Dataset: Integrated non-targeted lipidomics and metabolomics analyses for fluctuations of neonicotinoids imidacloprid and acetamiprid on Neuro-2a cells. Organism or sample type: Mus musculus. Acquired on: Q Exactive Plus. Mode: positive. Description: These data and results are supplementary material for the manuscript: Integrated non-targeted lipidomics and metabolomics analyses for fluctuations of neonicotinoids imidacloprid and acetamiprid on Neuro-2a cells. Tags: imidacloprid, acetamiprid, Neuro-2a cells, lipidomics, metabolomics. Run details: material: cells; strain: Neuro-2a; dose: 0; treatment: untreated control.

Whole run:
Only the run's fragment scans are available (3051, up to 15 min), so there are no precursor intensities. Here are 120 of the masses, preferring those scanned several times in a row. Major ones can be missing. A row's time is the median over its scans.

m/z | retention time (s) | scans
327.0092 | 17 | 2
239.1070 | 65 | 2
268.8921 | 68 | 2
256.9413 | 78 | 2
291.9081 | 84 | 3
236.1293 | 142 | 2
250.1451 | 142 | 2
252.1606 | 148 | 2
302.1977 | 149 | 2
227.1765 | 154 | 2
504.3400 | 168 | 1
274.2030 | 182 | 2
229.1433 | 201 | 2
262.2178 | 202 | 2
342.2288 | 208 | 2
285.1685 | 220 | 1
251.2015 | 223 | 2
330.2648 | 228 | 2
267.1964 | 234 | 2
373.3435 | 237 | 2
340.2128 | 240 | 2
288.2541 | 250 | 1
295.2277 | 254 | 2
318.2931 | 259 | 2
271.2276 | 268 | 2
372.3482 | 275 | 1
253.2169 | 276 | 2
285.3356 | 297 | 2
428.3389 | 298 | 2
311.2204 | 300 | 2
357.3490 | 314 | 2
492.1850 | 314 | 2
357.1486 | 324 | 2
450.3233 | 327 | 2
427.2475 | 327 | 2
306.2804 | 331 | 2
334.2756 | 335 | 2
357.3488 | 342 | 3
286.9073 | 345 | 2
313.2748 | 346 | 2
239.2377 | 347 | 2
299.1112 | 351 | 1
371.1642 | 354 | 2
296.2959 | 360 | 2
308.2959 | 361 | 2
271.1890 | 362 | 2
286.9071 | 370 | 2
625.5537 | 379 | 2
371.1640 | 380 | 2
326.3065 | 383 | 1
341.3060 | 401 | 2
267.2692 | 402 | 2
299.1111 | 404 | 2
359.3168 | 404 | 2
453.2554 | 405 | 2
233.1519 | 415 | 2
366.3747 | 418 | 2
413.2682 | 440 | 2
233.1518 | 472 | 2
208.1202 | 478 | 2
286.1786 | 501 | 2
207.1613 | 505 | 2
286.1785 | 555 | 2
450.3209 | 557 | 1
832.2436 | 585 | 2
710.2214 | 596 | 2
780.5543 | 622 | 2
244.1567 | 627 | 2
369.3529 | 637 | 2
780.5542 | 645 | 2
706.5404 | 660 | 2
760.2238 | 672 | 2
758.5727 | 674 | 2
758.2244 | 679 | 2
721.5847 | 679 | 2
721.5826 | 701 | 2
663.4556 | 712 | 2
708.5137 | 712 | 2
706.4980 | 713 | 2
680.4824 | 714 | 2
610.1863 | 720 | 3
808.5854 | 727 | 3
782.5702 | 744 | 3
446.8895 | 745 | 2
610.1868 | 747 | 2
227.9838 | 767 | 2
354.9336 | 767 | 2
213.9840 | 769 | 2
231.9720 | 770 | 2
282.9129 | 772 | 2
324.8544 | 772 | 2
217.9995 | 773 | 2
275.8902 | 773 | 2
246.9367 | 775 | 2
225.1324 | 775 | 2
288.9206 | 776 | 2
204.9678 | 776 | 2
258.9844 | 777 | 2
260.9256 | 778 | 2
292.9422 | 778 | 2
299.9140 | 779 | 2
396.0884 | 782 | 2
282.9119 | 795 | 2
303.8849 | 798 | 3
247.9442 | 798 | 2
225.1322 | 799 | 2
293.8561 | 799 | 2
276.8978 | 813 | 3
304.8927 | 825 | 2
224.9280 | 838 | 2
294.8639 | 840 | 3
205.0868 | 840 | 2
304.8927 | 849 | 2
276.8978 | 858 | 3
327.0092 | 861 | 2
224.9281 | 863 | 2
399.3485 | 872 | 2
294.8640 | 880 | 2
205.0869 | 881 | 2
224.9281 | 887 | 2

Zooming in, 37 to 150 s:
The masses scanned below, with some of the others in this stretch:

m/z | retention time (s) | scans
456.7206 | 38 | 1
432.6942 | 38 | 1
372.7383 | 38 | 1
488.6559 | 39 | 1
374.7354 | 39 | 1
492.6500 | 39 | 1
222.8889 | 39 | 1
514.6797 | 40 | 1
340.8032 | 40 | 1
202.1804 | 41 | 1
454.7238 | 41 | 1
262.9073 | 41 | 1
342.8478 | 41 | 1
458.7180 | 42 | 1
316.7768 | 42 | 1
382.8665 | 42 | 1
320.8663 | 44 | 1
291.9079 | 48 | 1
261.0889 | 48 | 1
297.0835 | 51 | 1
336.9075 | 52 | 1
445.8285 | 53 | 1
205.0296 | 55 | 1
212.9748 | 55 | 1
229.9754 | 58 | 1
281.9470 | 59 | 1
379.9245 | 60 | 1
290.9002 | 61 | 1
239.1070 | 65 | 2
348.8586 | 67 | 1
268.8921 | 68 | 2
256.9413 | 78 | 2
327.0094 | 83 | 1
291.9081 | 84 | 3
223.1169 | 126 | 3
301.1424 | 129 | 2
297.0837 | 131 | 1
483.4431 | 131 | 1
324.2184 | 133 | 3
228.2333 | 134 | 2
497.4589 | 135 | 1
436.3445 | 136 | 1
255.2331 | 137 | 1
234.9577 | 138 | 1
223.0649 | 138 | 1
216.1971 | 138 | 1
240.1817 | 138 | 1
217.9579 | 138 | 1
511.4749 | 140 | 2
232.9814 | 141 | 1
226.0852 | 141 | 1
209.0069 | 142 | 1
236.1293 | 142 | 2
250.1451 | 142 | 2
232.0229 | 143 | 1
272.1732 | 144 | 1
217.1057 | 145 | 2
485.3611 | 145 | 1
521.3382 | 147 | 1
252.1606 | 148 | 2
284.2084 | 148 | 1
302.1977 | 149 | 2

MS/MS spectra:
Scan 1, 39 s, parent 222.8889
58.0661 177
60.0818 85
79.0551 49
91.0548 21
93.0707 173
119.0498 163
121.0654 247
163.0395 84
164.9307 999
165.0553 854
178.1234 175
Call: Formula: undetermined. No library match.

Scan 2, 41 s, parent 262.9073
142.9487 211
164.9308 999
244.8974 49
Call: Reads as inorganic or metal-containing ion. Estimated probability 0.80.

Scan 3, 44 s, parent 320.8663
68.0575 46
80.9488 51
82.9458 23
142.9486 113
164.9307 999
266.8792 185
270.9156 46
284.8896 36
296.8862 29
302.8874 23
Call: Reads as inorganic or metal-containing ion. Estimated probability 0.80.

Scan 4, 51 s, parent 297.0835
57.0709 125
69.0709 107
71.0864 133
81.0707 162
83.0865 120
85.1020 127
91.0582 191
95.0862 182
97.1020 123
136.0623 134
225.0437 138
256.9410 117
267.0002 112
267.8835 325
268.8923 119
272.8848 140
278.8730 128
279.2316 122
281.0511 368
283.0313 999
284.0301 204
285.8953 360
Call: Fragments with one fitting formula: 136.0623 C5H6N5+, 95.0862 C7H11+, 85.1020 C6H13+, 83.0865 C6H11+, 81.0707 C6H9+, 71.0864 C5H11+. Formula: undetermined. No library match.

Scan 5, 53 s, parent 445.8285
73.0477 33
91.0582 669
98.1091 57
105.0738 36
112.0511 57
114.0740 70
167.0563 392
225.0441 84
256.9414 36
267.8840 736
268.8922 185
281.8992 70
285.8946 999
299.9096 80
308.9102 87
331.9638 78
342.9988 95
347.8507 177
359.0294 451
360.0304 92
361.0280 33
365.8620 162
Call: Precursor loses HPO3 to 365.8620. Fragments with one fitting formula: 112.0511 C4H6N3O+. Formula: undetermined. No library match.

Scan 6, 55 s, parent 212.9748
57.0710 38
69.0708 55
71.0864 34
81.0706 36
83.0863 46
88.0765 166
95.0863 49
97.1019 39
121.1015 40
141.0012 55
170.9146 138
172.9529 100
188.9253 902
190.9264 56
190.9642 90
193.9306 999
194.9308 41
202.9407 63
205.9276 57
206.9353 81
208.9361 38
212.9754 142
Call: Formula: undetermined. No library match.

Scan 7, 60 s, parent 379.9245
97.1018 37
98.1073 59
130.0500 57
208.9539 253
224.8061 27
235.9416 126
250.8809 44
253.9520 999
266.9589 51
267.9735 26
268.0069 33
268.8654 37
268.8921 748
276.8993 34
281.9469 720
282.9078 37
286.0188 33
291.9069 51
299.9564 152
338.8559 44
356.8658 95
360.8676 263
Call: Reads as inorganic or metal-containing ion. Estimated probability 0.65.

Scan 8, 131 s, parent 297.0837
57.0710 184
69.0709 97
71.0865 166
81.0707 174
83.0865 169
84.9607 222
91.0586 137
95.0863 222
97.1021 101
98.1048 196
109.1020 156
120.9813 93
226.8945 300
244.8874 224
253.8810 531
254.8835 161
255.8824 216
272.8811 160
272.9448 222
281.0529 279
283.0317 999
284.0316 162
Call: Fragments with one fitting formula: 95.0863 C7H11+, 83.0865 C6H11+, 81.0707 C6H9+, 71.0865 C5H11+, 69.0709 C5H9+. Formula: undetermined. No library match.

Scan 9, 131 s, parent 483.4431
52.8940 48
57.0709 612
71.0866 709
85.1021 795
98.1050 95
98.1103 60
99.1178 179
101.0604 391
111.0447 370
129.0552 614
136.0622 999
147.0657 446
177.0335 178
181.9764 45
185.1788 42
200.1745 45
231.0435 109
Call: The ion is C30H59O4+. Estimated probability 0.98. Class: Fatty Acyls.
Assigned peaks:
  147.0657 = C6H11O4+
  129.0552 = C6H9O3+
  111.0447 = C6H7O2+
  101.0604 = C5H9O2+
  99.1178 = C7H15+
  85.1021 = C6H13+
  71.0866 = C5H11+
  57.0709 = C4H9+

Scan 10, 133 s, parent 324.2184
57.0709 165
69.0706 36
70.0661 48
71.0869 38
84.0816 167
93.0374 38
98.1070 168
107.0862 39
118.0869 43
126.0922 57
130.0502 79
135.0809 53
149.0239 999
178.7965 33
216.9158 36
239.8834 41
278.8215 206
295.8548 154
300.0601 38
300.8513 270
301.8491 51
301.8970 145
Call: Best ion formula, uncertain: C18H30NO4+. Estimated probability 0.53.
Assigned peaks:
  149.0239 = C8H5O3+
  135.0809 = C9H11O+ loss of C9H19NO3
  130.0502 = C5H8NO3+ loss of C13H22O
  126.0922 = C7H12NO+ loss of C11H18O3
  118.0869 = C5H12NO2+
  84.0816 = C5H10N+
  70.0661 = C4H8N+
  57.0709 = C4H9+

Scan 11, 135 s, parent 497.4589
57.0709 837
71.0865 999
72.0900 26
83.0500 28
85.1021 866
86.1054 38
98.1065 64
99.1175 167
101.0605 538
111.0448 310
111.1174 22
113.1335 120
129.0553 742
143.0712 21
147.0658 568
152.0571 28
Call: Fragments with one fitting formula: 129.0553 C6H9O3+, 113.1335 C8H17+, 111.0448 C6H7O2+, 101.0605 C5H9O2+, 99.1175 C7H15+, 85.1021 C6H13+, 71.0865 C5H11+. Formula: undetermined. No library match.

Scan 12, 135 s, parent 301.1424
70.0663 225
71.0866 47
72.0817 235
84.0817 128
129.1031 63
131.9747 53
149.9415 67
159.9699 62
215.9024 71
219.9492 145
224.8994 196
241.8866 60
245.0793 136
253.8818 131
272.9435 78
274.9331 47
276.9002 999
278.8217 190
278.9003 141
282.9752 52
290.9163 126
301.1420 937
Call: Precursor loses C4H8 to 245.0793. Fragments with one fitting formula: 129.1031 C6H13N2O+, 84.0817 C5H10N+, 72.0817 C4H10N+. Formula: undetermined. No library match.

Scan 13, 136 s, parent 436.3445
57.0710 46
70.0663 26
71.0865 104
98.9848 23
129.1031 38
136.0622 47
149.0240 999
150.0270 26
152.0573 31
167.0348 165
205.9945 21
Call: C26H46NO4+; most likely C26H42O4 as [M+NH4]+. No structure assigned. Estimated probability 0.92.
Assigned peaks:
  167.0348 = C8H7O4+
  149.0240 = C8H5O3+
  71.0865 = C5H11+
  57.0710 = C4H9+
Ranked candidates for C26H42O4 [M+NH4]+:
  Dinonyl phthalate, CCCCCCCCCOC(=O)c1ccccc1C(=O)OCCCCCCCCC: 0.11
  Octyl decyl phthalate, CCCCCCCCCCOC(=O)c1ccccc1C(=O)OCCCCCCCC: 0.05
  1-O-heptyl 2-O-undecyl benzene-1,2-dicarboxylate, CCCCCCCCCCCOC(=O)c1ccccc1C(=O)OCCCCCCC: 0.04
  bis(2-ethylheptyl) benzene-1,2-dicarboxylate, CCCCCC(CC)COC(=O)c1ccccc1C(=O)OCC(CC)CCCCC: 0.03
  none of these: 0.77

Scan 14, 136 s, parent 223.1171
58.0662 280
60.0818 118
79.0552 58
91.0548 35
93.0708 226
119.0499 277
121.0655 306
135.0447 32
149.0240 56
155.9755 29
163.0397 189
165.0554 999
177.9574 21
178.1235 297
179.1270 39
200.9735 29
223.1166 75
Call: Fragments with one fitting formula: 121.0655 C8H9O+, 93.0708 C7H9+, 79.0552 C6H7+. Formula: undetermined. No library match.

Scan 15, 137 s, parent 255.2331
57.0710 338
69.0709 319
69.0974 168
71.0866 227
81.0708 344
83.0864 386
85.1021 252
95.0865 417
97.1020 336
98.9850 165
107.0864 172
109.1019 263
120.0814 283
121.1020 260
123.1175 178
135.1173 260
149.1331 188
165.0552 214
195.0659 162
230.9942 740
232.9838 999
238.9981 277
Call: Fragments with one fitting formula: 123.1175 C9H15+, 109.1019 C8H13+, 97.1020 C7H13+, 95.0865 C7H11+, 85.1021 C6H13+, 83.0864 C6H11+, 81.0708 C6H9+, 69.0709 C5H9+. Formula: undetermined. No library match.

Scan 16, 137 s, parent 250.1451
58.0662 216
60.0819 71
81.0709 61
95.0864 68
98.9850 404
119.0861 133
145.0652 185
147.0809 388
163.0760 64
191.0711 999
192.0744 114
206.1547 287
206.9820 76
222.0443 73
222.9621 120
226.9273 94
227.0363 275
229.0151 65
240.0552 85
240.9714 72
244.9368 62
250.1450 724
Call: Precursor loses CO2 to 206.1547, C3H9N to 191.0711. Fragments with one fitting formula: 147.0809 C10H11O+, 119.0861 C9H11+, 95.0864 C7H11+, 81.0709 C6H9+. Formula: undetermined. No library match.

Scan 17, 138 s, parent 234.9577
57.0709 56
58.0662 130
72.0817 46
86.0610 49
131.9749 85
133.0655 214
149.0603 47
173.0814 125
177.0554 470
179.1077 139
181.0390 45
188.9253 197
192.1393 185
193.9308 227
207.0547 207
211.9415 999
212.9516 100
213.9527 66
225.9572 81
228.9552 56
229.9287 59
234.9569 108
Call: Reads as inorganic or metal-containing ion. A better scan would help confirm this. Estimated probability 0.78.

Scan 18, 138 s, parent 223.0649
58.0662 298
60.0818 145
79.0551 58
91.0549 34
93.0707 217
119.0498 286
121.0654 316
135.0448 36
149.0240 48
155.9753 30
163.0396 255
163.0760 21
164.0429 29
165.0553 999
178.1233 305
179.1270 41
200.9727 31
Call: Fragments with one fitting formula: 121.0654 C8H9O+, 93.0707 C7H9+, 79.0551 C6H7+. Formula: undetermined. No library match.

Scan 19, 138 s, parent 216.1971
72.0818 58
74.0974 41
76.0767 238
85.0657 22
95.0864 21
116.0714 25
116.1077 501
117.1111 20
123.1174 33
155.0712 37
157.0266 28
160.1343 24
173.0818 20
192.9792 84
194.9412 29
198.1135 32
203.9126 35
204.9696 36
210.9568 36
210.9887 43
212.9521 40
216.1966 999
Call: C12H26NO2+; most likely C12H25NO2 as [M+H]+. No structure assigned. Estimated probability 0.76.
Assigned peaks:
  216.1966 = C12H26NO2+ precursor
  160.1343 = C8H18NO2+ loss of C4H8
  123.1174 = C9H15+
  116.1077 = C6H14NO+ loss of C6H12O
  116.0714 = C5H10NO2+ loss of C7H16
  95.0864 = C7H11+
  85.0657 = C5H9O+ loss of C7H17NO
  76.0767 = C3H10NO+ loss of C9H16O
  74.0974 = C4H12N+ loss of C8H14O2
  72.0818 = C4H10N+ loss of C8H16O2
Ranked candidates for C12H25NO2 [M+H]+:
  1-(3-hydroxypropyl)-2,2,6,6-tetramethylpiperidin-4-ol, CC1(C)CC(O)CC(C)(C)N1CCCO (in silico): 0.07
  1-(2-hydroxypropyl)-2,2,6,6-tetramethylpiperidin-4-ol, CC(O)CN1C(C)(C)CC(O)CC1(C)C: 0.07
  none of these: 0.86

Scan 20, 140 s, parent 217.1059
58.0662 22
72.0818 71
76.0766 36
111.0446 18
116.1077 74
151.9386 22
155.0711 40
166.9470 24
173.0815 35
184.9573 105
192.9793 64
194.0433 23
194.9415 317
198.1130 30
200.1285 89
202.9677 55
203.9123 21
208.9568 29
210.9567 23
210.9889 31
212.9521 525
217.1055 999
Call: Fragments with one fitting formula: 76.0766 C3H10NO+, 72.0818 C4H10N+. Formula: undetermined. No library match.

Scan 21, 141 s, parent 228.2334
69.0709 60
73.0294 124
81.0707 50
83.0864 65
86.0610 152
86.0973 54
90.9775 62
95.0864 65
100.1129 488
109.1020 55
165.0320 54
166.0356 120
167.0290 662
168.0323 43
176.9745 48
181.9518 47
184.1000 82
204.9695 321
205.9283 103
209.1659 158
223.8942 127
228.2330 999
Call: Best ion formula, uncertain: C14H30NO+. A better scan would help confirm this.

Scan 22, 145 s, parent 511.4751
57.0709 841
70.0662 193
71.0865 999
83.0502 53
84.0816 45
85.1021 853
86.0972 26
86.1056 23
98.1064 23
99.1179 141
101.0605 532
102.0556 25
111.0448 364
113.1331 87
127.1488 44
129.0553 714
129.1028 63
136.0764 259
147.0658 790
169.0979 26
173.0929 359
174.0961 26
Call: Fragments with one fitting formula: 173.0929 C7H13N2O3+, 136.0764 C8H10NO+, 129.1028 C6H13N2O+, 129.0553 C6H9O3+, 113.1331 C8H17+, 111.0448 C6H7O2+, 101.0605 C5H9O2+, 99.1179 C7H15+, 85.1021 C6H13+, 83.0502 C5H7O+, 71.0865 C5H11+, 70.0662 C4H8N+. Formula: undetermined. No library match.

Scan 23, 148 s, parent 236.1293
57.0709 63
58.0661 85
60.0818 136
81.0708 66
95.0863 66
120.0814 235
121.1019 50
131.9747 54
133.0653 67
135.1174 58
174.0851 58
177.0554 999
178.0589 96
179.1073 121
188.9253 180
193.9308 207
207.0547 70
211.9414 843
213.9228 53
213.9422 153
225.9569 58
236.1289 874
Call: Precursor loses C3H9N to 177.0554. Fragments with one fitting formula: 135.1174 C10H15+, 120.0814 C8H10N+, 95.0863 C7H11+, 81.0708 C6H9+. Formula: undetermined. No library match.

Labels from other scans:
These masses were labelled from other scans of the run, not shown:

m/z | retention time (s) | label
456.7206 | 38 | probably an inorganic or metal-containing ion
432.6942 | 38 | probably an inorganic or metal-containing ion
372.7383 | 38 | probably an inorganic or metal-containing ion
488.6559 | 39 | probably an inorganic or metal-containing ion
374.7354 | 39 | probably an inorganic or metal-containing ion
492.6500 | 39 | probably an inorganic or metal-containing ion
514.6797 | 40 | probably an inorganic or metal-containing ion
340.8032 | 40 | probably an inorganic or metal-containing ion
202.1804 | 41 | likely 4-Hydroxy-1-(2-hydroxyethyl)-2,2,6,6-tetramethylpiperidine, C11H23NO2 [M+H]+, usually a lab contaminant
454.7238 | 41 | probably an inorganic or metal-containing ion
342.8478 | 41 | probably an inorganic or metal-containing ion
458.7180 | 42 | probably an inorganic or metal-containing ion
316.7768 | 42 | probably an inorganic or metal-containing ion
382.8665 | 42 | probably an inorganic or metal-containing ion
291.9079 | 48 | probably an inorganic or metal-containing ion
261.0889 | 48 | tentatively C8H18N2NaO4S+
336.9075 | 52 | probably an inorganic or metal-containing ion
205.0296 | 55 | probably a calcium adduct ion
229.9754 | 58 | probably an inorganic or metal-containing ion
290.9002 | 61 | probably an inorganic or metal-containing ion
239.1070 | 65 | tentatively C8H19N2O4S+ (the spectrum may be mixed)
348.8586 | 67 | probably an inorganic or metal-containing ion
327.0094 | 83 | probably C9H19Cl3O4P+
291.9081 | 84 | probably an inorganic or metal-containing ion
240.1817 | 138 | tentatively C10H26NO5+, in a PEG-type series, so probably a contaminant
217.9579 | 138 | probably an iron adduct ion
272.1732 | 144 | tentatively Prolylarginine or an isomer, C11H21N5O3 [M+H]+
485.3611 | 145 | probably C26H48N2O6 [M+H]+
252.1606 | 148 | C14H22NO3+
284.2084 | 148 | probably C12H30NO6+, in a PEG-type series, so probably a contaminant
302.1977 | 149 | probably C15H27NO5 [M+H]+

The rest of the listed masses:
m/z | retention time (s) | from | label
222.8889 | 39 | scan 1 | unknown
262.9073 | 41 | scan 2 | probably an inorganic or metal-containing ion
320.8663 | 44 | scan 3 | probably an inorganic or metal-containing ion
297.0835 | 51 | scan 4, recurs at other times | unknown (perhaps background, or a peak's tail)
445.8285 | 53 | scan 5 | unknown
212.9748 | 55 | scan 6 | unknown
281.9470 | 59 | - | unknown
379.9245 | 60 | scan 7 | probably an inorganic or metal-containing ion
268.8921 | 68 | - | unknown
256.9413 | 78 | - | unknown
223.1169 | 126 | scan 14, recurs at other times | unknown (perhaps background, or a peak's tail)
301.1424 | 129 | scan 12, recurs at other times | unknown (perhaps background, or a peak's tail)
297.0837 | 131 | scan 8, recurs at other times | unknown (perhaps background, or a peak's tail)
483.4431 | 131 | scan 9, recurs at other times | C30H59O4+ (perhaps background, or a peak's tail)
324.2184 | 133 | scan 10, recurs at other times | tentatively C18H30NO4+ (perhaps background, or a peak's tail)
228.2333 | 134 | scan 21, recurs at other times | tentatively C14H30NO+ (perhaps background, or a peak's tail)
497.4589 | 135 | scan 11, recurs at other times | unknown (perhaps background, or a peak's tail)
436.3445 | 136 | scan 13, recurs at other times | probably C26H42O4 [M+NH4]+ (perhaps background, or a peak's tail)
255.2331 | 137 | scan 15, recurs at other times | unknown (perhaps background, or a peak's tail)
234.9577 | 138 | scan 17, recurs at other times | probably an inorganic or metal-containing ion (perhaps background, or a peak's tail)
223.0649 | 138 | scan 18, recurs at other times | unknown (perhaps background, or a peak's tail)
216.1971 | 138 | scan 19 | probably C12H25NO2 [M+H]+
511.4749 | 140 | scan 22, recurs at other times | unknown (perhaps background, or a peak's tail)
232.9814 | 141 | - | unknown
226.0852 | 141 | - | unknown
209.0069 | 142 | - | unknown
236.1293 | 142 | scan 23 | unknown
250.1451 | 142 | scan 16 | unknown
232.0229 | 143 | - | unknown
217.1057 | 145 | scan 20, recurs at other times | unknown (perhaps background, or a peak's tail)
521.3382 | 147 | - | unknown